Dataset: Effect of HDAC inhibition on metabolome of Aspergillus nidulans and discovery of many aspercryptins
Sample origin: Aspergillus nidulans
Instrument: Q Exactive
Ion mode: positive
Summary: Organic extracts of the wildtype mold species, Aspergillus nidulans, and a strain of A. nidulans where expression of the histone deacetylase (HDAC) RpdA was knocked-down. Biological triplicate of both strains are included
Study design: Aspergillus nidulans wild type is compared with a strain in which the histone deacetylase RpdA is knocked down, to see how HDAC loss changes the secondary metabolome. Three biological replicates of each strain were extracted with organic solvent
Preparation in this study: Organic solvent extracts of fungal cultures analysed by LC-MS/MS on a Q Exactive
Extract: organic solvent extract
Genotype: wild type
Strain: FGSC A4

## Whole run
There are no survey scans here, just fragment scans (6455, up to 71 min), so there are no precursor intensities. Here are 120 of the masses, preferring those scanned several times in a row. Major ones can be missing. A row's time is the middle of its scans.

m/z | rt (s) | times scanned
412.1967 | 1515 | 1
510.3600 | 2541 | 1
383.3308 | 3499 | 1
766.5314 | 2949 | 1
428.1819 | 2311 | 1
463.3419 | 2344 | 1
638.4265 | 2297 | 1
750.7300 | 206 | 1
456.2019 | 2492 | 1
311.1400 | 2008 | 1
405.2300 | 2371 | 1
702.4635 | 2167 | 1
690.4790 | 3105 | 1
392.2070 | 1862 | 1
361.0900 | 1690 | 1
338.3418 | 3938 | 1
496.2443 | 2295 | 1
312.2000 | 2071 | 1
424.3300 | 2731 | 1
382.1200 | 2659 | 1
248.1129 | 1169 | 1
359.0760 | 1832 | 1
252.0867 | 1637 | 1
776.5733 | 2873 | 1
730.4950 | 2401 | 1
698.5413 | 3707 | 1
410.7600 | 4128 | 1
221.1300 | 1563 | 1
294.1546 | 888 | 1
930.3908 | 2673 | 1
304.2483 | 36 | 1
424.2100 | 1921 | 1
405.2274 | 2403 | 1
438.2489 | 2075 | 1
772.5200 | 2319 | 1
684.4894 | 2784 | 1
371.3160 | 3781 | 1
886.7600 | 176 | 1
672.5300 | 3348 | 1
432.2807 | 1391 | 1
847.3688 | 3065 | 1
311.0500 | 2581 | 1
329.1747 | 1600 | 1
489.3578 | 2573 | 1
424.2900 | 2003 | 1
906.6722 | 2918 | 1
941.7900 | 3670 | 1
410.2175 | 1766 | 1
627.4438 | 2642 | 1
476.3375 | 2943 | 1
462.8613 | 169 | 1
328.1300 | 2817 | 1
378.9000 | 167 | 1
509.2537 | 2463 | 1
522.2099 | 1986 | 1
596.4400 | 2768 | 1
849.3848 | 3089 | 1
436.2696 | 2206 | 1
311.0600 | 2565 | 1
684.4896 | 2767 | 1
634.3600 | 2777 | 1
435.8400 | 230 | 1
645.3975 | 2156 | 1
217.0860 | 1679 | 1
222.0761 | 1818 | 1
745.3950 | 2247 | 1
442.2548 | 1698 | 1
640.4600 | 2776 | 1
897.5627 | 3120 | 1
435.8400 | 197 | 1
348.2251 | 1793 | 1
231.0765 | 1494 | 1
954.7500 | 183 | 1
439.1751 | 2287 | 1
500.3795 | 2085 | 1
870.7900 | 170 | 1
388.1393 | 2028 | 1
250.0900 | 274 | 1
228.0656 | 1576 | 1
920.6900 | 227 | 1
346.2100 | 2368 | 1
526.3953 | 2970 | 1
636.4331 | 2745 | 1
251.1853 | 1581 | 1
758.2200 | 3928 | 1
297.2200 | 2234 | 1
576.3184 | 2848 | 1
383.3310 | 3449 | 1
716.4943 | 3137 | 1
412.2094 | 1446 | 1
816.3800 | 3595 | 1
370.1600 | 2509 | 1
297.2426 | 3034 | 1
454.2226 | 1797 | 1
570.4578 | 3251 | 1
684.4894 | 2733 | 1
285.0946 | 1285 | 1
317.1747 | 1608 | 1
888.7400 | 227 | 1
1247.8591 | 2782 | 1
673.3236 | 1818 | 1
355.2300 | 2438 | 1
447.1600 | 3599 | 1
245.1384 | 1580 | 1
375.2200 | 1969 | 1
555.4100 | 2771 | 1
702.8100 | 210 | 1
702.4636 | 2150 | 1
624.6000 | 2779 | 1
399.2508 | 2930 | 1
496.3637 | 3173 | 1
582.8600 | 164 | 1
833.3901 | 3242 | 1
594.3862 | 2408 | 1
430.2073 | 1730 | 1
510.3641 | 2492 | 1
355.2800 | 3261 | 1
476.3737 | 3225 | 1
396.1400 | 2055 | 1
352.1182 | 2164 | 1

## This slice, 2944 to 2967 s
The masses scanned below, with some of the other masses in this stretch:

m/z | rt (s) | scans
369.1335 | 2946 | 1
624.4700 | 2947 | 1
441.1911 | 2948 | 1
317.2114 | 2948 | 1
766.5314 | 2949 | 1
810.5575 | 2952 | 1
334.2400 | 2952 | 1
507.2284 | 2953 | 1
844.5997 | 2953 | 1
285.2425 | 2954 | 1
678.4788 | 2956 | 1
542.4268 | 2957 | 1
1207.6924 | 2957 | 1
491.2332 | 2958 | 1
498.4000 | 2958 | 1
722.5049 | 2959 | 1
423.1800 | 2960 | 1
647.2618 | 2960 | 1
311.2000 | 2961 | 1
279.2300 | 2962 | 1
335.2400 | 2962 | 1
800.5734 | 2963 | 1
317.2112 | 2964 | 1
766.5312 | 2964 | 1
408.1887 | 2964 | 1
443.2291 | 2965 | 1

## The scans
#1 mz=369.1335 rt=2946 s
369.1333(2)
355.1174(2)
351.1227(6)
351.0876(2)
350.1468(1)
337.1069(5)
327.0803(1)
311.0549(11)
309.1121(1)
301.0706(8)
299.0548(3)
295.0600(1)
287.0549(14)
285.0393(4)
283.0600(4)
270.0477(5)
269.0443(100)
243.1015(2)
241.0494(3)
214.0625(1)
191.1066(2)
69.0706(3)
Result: C21H21O6+; most likely C21H20O6 as [M+H]+. No structure assigned. Estimated probability 0.95. Likely class: Benzopyrans.
Fragment ions:
- 269.0443 = C15H9O5+ (loss of C6H12O)
- 287.0549 = C15H11O6+ (loss of C6H10)
- 301.0706 = C16H13O6+ (loss of C5H8)
- 311.0549 = C17H11O6+ (loss of C4H10)
- 337.1069 = C20H17O5+ (loss of CH4O)
- 351.1227 = C21H19O5+ (loss of H2O)
- 369.1333 = C21H21O6+ precursor

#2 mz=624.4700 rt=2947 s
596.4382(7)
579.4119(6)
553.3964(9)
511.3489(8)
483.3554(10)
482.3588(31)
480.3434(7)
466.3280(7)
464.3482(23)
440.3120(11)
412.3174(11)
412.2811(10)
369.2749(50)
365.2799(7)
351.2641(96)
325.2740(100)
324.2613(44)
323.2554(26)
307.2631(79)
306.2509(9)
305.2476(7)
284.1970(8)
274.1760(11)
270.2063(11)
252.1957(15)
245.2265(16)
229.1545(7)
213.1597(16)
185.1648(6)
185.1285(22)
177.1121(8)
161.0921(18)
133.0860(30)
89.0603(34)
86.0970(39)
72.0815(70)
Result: Ion formula C32H66NO10+; adduct and structure open. Estimated probability 0.93. Likely class: Fatty Acyls. This scan alone may not settle the call.
Fragment ions:
- 89.0603 = C4H9O2+
- 133.0860 = C6H13O3+
- 177.1121 = C8H17O4+
- 245.2265 = C18H29+
- 252.1957 = C15H26NO2+
- 270.2063 = C15H28NO3+
- 305.2476 = C20H33O2+
- 307.2631 = C20H35O2+
- 325.2740 = C20H37O3+
- 483.3554 = C24H51O9+ (loss of C8H15NO)
- 511.3489 = C25H51O10+ (loss of C7H15N)
- 553.3964 = C28H57O10+ (loss of C4H9N)
- 579.4119 = C30H59O10+ (loss of C2H7N)
- 596.4382 = C30H62NO10+ (loss of C2H4)

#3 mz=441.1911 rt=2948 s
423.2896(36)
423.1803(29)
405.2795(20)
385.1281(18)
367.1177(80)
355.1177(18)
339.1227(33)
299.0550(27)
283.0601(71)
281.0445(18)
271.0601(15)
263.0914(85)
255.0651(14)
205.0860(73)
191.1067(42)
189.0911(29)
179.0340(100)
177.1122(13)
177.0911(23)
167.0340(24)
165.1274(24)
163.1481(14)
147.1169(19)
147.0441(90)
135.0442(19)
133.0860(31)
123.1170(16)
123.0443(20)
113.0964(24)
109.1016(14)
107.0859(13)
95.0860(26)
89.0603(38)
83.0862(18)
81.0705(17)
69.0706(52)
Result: C25H29O7+; most likely C25H28O7 as [M+H]+. No structure assigned. Estimated probability 0.90.
Fragment ions:
- 69.0706 = C5H9+
- 81.0705 = C6H9+
- 83.0862 = C6H11+
- 95.0860 = C7H11+
- 107.0859 = C8H11+
- 109.1016 = C8H13+
- 113.0964 = C7H13O+
- 123.0443 = C7H7O2+
- 123.1170 = C9H15+
- 135.0442 = C8H7O2+
- 147.0441 = C9H7O2+
- 147.1169 = C11H15+
- 163.1481 = C12H19+
- 165.1274 = C11H17O+
- 167.0340 = C8H7O4+
- 177.0911 = C11H13O2+
- 179.0340 = C9H7O4+
- 189.0911 = C12H13O2+
- 191.1067 = C12H15O2+
- 205.0860 = C12H13O3+
- 255.0651 = C15H11O4+ (loss of C10H18O3)
- 263.0914 = C14H15O5+ (loss of C11H14O2)
- 271.0601 = C15H11O5+ (loss of C10H18O2)
- 281.0445 = C16H9O5+ (loss of C9H20O2)
- 283.0601 = C16H11O5+ (loss of C9H18O2)
- 299.0550 = C16H11O6+ (loss of C9H18O)
- 339.1227 = C20H19O5+ (loss of C5H10O2)
- 355.1177 = C20H19O6+ (loss of C5H10O)
- 367.1177 = C21H19O6+ (loss of C4H10O)
- 385.1281 = C21H21O7+ (loss of C4H8)
- 423.1803 = C25H27O6+ (loss of H2O)

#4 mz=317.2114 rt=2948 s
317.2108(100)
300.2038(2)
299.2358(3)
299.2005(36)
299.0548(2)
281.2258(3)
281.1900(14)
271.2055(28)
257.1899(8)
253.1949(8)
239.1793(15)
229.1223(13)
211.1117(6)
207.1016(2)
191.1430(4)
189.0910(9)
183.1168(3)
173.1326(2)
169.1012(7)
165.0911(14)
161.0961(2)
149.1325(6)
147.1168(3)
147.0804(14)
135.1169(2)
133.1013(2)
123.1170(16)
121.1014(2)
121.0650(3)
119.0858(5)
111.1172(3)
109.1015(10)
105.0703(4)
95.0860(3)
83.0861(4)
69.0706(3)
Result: Ion formula C20H29O3+; adduct and structure open. Estimated probability 0.99.
Fragment ions:
- 69.0706 = C5H9+
- 83.0861 = C6H11+
- 95.0860 = C7H11+
- 105.0703 = C8H9+
- 109.1015 = C8H13+
- 111.1172 = C8H15+
- 119.0858 = C9H11+ (loss of C11H18O3)
- 121.0650 = C8H9O+ (loss of C12H20O2)
- 121.1014 = C9H13+ (loss of C11H16O3)
- 123.1170 = C9H15+ (loss of C11H14O3)
- 133.1013 = C10H13+ (loss of C10H16O3)
- 135.1169 = C10H15+ (loss of C10H14O3)
- 147.0804 = C10H11O+ (loss of C10H18O2)
- 147.1168 = C11H15+ (loss of C9H14O3)
- 149.1325 = C11H17+ (loss of C9H12O3)
- 161.0961 = C11H13O+ (loss of C9H16O2)
- 165.0911 = C10H13O2+ (loss of C10H16O)
- 169.1012 = C13H13+ (loss of C7H16O3)
- 173.1326 = C13H17+ (loss of C7H12O3)
- 183.1168 = C14H15+ (loss of C6H14O3)
- 189.0910 = C12H13O2+ (loss of C8H16O)
- 191.1430 = C13H19O+ (loss of C7H10O2)
- 207.1016 = C12H15O3+ (loss of C8H14)
- 229.1223 = C15H17O2+ (loss of C5H12O)
- 239.1793 = C18H23+ (loss of C2H6O3)
- 253.1949 = C19H25+ (loss of CH2O2 + H2O)
- 257.1899 = C18H25O+ (loss of C2H4O2)
- 271.2055 = C19H27O+ (loss of CH2O2)
- 281.1900 = C20H25O+ (loss of 2 H2O)
- 299.2005 = C20H27O2+ (loss of H2O)
- 317.2108 = C20H29O3+ precursor

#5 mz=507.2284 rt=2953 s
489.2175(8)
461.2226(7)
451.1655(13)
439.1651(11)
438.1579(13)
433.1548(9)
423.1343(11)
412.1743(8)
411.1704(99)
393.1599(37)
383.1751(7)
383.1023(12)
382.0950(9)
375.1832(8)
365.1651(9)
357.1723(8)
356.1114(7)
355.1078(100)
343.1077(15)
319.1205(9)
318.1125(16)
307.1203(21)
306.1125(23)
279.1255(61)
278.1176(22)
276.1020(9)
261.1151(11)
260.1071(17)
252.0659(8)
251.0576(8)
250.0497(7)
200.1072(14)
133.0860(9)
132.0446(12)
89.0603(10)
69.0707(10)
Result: C32H31N2O4+; most likely C32H30N2O4 as [M+H]+. No structure assigned. Estimated probability 0.99.
Fragment ions:
- 69.0707 = C5H9+
- 132.0446 = C8H6NO+
- 200.1072 = C13H14NO+
- 250.0497 = C15H8NO3+
- 252.0659 = C15H10NO3+
- 260.1071 = C18H14NO+
- 261.1151 = C18H15NO+•
- 276.1020 = C18H14NO2+
- 278.1176 = C18H16NO2+
- 279.1255 = C18H17NO2+•
- 306.1125 = C19H16NO3+
- 307.1203 = C19H17NO3+•
- 318.1125 = C20H16NO3+ (loss of C12H15NO)
- 343.1077 = C21H15N2O3+ (loss of C11H16O)
- 355.1078 = C22H15N2O3+ (loss of C10H16O)
- 365.1651 = C25H21N2O+ (loss of C7H10O3)
- 383.1023 = C23H15N2O4+ (loss of C9H16)
- 383.1751 = C25H23N2O2+ (loss of C7H8O2)
- 393.1599 = C26H21N2O2+ (loss of C6H10O2)
- 411.1704 = C26H23N2O3+ (loss of C6H8O)
- 423.1343 = C26H19N2O4+ (loss of C6H12)
- 433.1548 = C28H21N2O3+ (loss of C4H10O)
- 438.1579 = C27H22N2O4+•
- 439.1651 = C27H23N2O4+ (loss of C5H8)
- 451.1655 = C28H23N2O4+ (loss of C4H8)
- 461.2226 = C31H29N2O2+ (loss of CH2O2)
- 489.2175 = C32H29N2O3+ (loss of H2O)

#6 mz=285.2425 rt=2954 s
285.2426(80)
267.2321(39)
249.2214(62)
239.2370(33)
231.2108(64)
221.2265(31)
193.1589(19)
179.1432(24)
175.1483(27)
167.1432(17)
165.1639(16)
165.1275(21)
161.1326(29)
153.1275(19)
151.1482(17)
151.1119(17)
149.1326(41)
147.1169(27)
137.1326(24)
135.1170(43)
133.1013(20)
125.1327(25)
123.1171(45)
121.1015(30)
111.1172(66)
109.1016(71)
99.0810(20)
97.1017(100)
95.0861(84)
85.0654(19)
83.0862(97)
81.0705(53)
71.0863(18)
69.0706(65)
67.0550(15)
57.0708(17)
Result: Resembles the [M+H]+ spectrum of 12-Hydroxy lauric acid (O=C(O)CCCCCCCCCCCO, m/z 217.1798); the precursor differs by +C5H8. 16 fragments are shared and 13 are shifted. So [M+H]+ of C17H32O3. The scaffold is a hypothesis.
Fragment ions:
- 57.0708 = C4H9+
- 67.0550 = C5H7+
- 69.0706 = C5H9+
- 71.0863 = C5H11+
- 81.0705 = C6H9+
- 83.0862 = C6H11+
- 85.0654 = C5H9O+
- 95.0861 = C7H11+ (loss of C10H22O3)
- 97.1017 = C7H13+ (loss of C10H20O3)
- 99.0810 = C6H11O+ (loss of C11H22O2)
- 109.1016 = C8H13+ (loss of C9H20O3)
- 111.1172 = C8H15+ (loss of C9H18O3)
- 121.1015 = C9H13+
- 123.1171 = C9H15+ (loss of C8H18O3)
- 125.1327 = C9H17+ (loss of C8H16O3)
- 135.1170 = C10H15+
- 137.1326 = C10H17+ (loss of C7H16O3)
- 147.1169 = C11H15+
- 149.1326 = C11H17+
- 151.1119 = C10H15O+
- 151.1482 = C11H19+ (loss of C6H14O3)
- 153.1275 = C10H17O+ (loss of C7H16O2)
- 165.1639 = C12H21+ (loss of C5H12O3)
- 167.1432 = C11H19O+ (loss of C6H14O2)
- 231.2108 = C17H27+ (loss of 3 H2O)
- 249.2214 = C17H29O+ (loss of 2 H2O)
- 267.2321 = C17H31O2+ (loss of H2O)
- 285.2426 = C17H33O3+ precursor

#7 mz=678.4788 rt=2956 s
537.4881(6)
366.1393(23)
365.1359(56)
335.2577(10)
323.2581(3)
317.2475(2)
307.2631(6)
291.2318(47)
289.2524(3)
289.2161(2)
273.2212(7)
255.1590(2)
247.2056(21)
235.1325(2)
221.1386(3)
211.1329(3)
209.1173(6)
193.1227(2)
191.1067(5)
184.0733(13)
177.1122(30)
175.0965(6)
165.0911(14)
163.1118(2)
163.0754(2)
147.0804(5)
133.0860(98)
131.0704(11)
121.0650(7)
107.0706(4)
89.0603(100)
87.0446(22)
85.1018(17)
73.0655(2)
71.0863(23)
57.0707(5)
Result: Ion formula C35H68NO11+; adduct and structure open. Estimated probability 0.99.
Fragment ions:
- 57.0707 = C4H9+
- 71.0863 = C5H11+
- 85.1018 = C6H13+
- 87.0446 = C4H7O2+
- 89.0603 = C4H9O2+
- 121.0650 = C8H9O+
- 131.0704 = C6H11O3+
- 133.0860 = C6H13O3+
- 147.0804 = C10H11O+
- 165.0911 = C10H13O2+
- 175.0965 = C8H15O4+
- 177.1122 = C8H17O4+
- 191.1067 = C12H15O2+
- 209.1173 = C12H17O3+
- 247.2056 = C17H27O+
- 273.2212 = C19H29O+
- 291.2318 = C19H31O2+
- 307.2631 = C20H35O2+
- 335.2577 = C21H35O3+
- 537.4881 = C34H65O4+ (loss of CH3NO7)

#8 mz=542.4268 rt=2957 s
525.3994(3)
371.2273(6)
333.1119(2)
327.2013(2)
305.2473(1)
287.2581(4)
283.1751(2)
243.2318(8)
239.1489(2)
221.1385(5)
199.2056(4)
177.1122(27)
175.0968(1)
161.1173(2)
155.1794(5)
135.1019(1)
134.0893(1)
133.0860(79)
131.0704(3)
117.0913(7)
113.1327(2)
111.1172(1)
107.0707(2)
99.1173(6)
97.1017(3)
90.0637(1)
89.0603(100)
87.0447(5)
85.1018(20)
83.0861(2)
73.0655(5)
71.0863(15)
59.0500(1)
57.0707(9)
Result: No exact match. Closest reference: Polidocanol, CCCCCCCCCCCCOCCOCCOCCOCCOCCOCCOCCOCCOCCO ([M+NH4]+ 600.4681), shifted by -58.0419 (-C3H6O). (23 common, 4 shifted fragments) Likely C27H56O9, observed as [M+NH4]+.
Fragment ions:
- 57.0707 = C4H9+
- 59.0500 = C3H7O+
- 71.0863 = C5H11+
- 73.0655 = C4H9O+
- 83.0861 = C6H11+
- 85.1018 = C6H13+
- 87.0447 = C4H7O2+
- 89.0603 = C4H9O2+
- 97.1017 = C7H13+
- 99.1173 = C7H15+
- 107.0707 = C4H11O3+
- 111.1172 = C8H15+
- 113.1327 = C8H17+
- 117.0913 = C6H13O2+
- 131.0704 = C6H11O3+
- 133.0860 = C6H13O3+
- 135.1019 = C6H15O3+
- 155.1794 = C11H23+
- 161.1173 = C8H17O3+
- 175.0968 = C8H15O4+
- 177.1122 = C8H17O4+
- 199.2056 = C13H27O+
- 221.1385 = C10H21O5+
- 239.1489 = C10H23O6+
- 243.2318 = C15H31O2+
- 283.1751 = C12H27O7+
- 327.2013 = C14H31O8+
- 371.2273 = C16H35O9+ (loss of C11H25N)
- 525.3994 = C27H57O9+ (loss of NH3)

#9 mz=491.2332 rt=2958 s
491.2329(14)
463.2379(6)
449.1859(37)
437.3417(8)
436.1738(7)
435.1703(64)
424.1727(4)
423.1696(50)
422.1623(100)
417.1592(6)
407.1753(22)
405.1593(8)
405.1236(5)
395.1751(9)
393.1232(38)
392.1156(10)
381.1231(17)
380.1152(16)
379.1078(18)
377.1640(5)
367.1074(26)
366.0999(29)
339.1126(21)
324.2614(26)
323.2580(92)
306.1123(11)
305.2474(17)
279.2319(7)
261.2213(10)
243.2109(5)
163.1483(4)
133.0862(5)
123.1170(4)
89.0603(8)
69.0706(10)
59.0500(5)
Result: Ion formula C32H31N2O3+; adduct and structure open. Estimated probability 0.99. Likely class: Prenol lipids.
Fragment ions:
- 59.0500 = C3H7O+
- 69.0706 = C5H9+
- 123.1170 = C9H15+
- 163.1483 = C12H19+
- 306.1123 = C19H16NO3+ (loss of C13H15N)
- 339.1126 = C22H15N2O2+ (loss of C10H16O)
- 366.0999 = C23H14N2O3+•
- 367.1074 = C23H15N2O3+ (loss of C9H16)
- 377.1640 = C26H21N2O+ (loss of C6H10O2)
- 379.1078 = C24H15N2O3+ (loss of C8H16)
- 380.1152 = C24H16N2O3+•
- 381.1231 = C24H17N2O3+ (loss of C8H14)
- 393.1232 = C25H17N2O3+ (loss of C7H14)
- 395.1751 = C26H23N2O2+ (loss of C6H8O)
- 405.1236 = C26H17N2O3+ (loss of C6H14)
- 405.1593 = C27H21N2O2+ (loss of C5H10O)
- 407.1753 = C27H23N2O2+ (loss of C5H8O)
- 417.1592 = C28H21N2O2+ (loss of C4H10O)
- 422.1623 = C27H22N2O3+•
- 423.1696 = C27H23N2O3+ (loss of C5H8)
- 435.1703 = C28H23N2O3+ (loss of C4H8)
- 449.1859 = C29H25N2O3+ (loss of C3H6)
- 463.2379 = C31H31N2O2+ (loss of CO)
- 491.2329 = C32H31N2O3+ precursor

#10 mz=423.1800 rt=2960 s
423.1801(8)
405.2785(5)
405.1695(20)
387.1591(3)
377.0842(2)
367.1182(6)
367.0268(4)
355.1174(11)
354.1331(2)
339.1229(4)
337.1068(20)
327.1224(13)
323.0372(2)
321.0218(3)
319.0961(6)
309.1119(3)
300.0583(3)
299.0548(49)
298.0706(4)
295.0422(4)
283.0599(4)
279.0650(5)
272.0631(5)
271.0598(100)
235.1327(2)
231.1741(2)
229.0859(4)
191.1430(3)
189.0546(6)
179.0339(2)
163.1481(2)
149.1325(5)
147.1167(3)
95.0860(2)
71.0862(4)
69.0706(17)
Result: C25H27O6+; most likely C25H26O6 as [M+H]+. No structure assigned. Estimated probability 0.89.
Fragment ions:
- 69.0706 = C5H9+
- 149.1325 = C11H17+
- 189.0546 = C11H9O3+
- 271.0598 = C15H11O5+ (loss of C10H16O)
- 279.0650 = C17H11O4+ (loss of C8H16O2)
- 299.0548 = C16H11O6+ (loss of C9H16)
- 319.0961 = C20H15O4+ (loss of C5H12O2)
- 327.1224 = C19H19O5+ (loss of C6H8O)
- 337.1068 = C20H17O5+ (loss of C5H10O)
- 339.1229 = C20H19O5+ (loss of C5H8O)
- 355.1174 = C20H19O6+ (loss of C5H8)
- 367.1182 = C21H19O6+ (loss of C4H8)
- 405.1695 = C25H25O5+ (loss of H2O)
- 423.1801 = C25H27O6+ precursor

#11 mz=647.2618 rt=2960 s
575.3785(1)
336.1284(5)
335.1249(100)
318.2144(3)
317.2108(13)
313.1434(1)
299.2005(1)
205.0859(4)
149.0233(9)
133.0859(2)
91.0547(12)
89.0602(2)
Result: Tentative composition C38H40NaO8+. Estimated probability 0.73.
Fragment ions:
- 91.0547 = C7H7+
- 149.0233 = C8H5O3+
- 205.0859 = C12H13O3+
- 335.1249 = C19H20NaO4+

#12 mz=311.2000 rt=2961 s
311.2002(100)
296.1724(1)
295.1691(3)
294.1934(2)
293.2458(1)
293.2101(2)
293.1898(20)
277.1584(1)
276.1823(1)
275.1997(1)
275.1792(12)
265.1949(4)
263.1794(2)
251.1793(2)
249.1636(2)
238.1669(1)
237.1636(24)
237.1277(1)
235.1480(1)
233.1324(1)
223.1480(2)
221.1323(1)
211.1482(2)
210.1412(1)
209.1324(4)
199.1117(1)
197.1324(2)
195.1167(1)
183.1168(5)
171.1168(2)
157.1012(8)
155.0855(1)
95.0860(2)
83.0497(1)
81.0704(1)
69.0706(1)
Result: Ion formula C21H27O2+; adduct and structure open. Estimated probability 1.00.
Fragment ions:
- 95.0860 = C7H11+
- 155.0855 = C12H11+ (loss of C9H16O2)
- 157.1012 = C12H13+ (loss of C9H14O2)
- 171.1168 = C13H15+ (loss of C8H12O2)
- 183.1168 = C14H15+ (loss of C7H12O2)
- 195.1167 = C15H15+ (loss of C6H12O2)
- 197.1324 = C15H17+ (loss of C6H10O2)
- 209.1324 = C16H17+ (loss of C5H10O2)
- 211.1482 = C16H19+ (loss of C5H8O2)
- 221.1323 = C17H17+ (loss of C4H10O2)
- 223.1480 = C17H19+ (loss of C4H8O2)
- 235.1480 = C18H19+ (loss of C3H8O2)
- 237.1636 = C18H21+ (loss of C3H6O2)
- 249.1636 = C19H21+ (loss of C2H6O2)
- 251.1793 = C19H23+ (loss of C2H4O2)
- 263.1794 = C20H23+ (loss of CH4O2)
- 265.1949 = C20H25+ (loss of CH2O2)
- 275.1792 = C21H23+ (loss of 2 H2O)
- 277.1584 = C20H21O+
- 293.1898 = C21H25O+ (loss of H2O)
- 295.1691 = C20H23O2+ (loss of CH4)
- 311.2002 = C21H27O2+ precursor

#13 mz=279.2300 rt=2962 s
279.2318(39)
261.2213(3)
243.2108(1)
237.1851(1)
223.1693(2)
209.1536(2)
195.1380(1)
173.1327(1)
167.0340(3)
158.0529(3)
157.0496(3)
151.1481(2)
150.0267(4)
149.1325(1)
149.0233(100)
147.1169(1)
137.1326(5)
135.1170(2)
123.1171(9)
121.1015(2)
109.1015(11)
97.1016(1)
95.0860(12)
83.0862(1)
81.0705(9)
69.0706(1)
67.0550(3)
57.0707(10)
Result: Tentative composition C18H31O2+. Some main peaks are unassigned, so the spectrum may be mixed.

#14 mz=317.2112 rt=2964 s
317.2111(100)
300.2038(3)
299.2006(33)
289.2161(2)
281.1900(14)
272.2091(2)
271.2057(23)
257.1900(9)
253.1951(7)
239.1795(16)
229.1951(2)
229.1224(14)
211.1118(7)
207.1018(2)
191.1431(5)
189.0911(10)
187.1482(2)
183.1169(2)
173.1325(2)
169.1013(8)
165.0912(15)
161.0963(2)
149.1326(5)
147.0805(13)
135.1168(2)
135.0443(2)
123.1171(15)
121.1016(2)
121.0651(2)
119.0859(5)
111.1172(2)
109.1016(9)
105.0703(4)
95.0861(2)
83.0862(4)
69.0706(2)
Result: Ion formula C20H29O3+; adduct and structure open. Estimated probability 1.00.
Fragment ions:
- 69.0706 = C5H9+
- 83.0862 = C6H11+
- 95.0861 = C7H11+
- 105.0703 = C8H9+
- 109.1016 = C8H13+
- 111.1172 = C8H15+
- 119.0859 = C9H11+ (loss of C11H18O3)
- 121.0651 = C8H9O+ (loss of C12H20O2)
- 121.1016 = C9H13+ (loss of C11H16O3)
- 123.1171 = C9H15+ (loss of C11H14O3)
- 135.0443 = C8H7O2+ (loss of C12H22O)
- 135.1168 = C10H15+ (loss of C10H14O3)
- 147.0805 = C10H11O+ (loss of C10H18O2)
- 149.1326 = C11H17+ (loss of C9H12O3)
- 161.0963 = C11H13O+ (loss of C9H16O2)
- 165.0912 = C10H13O2+ (loss of C10H16O)
- 169.1013 = C13H13+ (loss of C7H16O3)
- 173.1325 = C13H17+ (loss of C7H12O3)
- 183.1169 = C14H15+ (loss of C6H14O3)
- 187.1482 = C14H19+ (loss of C6H10O3)
- 189.0911 = C12H13O2+ (loss of C8H16O)
- 191.1431 = C13H19O+ (loss of C7H10O2)
- 207.1018 = C12H15O3+ (loss of C8H14)
- 229.1224 = C15H17O2+ (loss of C5H12O)
- 229.1951 = C17H25+ (loss of C3H4O3)
- 239.1795 = C18H23+ (loss of C2H6O3)
- 253.1951 = C19H25+ (loss of CH2O2 + H2O)
- 257.1900 = C18H25O+ (loss of C2H4O2)
- 271.2057 = C19H27O+ (loss of CH2O2)
- 281.1900 = C20H25O+ (loss of 2 H2O)
- 289.2161 = C19H29O2+ (loss of CO)
- 299.2006 = C20H27O2+ (loss of H2O)
- 317.2111 = C20H29O3+ precursor

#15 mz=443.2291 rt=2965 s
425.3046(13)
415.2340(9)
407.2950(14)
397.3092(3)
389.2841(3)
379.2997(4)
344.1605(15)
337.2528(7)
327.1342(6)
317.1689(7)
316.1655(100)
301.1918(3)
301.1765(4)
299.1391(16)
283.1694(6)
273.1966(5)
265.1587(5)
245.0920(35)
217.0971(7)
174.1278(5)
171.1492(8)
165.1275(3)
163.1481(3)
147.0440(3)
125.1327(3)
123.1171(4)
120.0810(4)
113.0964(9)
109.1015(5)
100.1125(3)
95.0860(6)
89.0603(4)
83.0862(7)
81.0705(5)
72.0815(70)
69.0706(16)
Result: By mass alone: 113.0964 C7H13O+, 109.1015 C8H13+, 95.0860 C7H11+, 83.0862 C6H11+, 81.0705 C6H9+, 72.0815 C4H10N+, 69.0706 C5H9+. Formula candidates: C23H31N4O5+ 0.28. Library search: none.

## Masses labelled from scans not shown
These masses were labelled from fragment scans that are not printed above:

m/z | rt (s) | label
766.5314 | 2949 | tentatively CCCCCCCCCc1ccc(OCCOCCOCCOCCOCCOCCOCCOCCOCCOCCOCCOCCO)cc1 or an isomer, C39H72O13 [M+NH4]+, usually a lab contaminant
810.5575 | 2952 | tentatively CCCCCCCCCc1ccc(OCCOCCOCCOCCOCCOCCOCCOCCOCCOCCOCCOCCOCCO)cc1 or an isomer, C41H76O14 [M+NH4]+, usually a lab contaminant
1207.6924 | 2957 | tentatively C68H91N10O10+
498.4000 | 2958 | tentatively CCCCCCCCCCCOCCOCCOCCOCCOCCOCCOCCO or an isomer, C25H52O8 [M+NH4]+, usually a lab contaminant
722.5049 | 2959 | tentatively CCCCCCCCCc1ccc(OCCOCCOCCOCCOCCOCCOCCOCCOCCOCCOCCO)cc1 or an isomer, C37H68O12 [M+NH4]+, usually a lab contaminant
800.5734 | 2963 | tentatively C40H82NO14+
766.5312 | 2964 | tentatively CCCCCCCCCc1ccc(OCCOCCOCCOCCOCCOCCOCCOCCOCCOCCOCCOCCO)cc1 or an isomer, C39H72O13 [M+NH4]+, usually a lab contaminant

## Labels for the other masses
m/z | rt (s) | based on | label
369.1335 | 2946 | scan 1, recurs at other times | probably C21H20O6 [M+H]+ (perhaps background, or a peak's tail)
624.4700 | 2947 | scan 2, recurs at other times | probably C32H66NO10+ (perhaps background, or a peak's tail)
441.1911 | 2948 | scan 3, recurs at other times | probably C25H28O7 [M+H]+ (perhaps background, or a peak's tail)
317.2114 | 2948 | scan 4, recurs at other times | C20H29O3+ (perhaps background, or a peak's tail)
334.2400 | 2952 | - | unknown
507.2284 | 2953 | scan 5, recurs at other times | probably C32H30N2O4 [M+H]+ (perhaps background, or a peak's tail)
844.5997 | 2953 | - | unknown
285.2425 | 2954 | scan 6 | probably C17H32O3 [M+H]+
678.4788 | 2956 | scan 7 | C35H68NO11+
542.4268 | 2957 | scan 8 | probably C27H56O9 [M+NH4]+, in a PEG-type series, so probably a contaminant
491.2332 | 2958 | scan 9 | C32H31N2O3+
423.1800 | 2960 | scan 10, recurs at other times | probably C25H26O6 [M+H]+ (perhaps background, or a peak's tail)
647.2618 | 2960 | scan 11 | tentatively C38H40NaO8+
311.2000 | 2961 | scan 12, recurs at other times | C21H27O2+ (perhaps background, or a peak's tail)
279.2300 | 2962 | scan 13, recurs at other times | tentatively C18H31O2+ (the spectrum may be mixed) (perhaps background, or a peak's tail)
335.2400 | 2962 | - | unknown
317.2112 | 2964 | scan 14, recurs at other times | C20H29O3+ (perhaps background, or a peak's tail)
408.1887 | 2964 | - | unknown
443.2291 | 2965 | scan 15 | unknown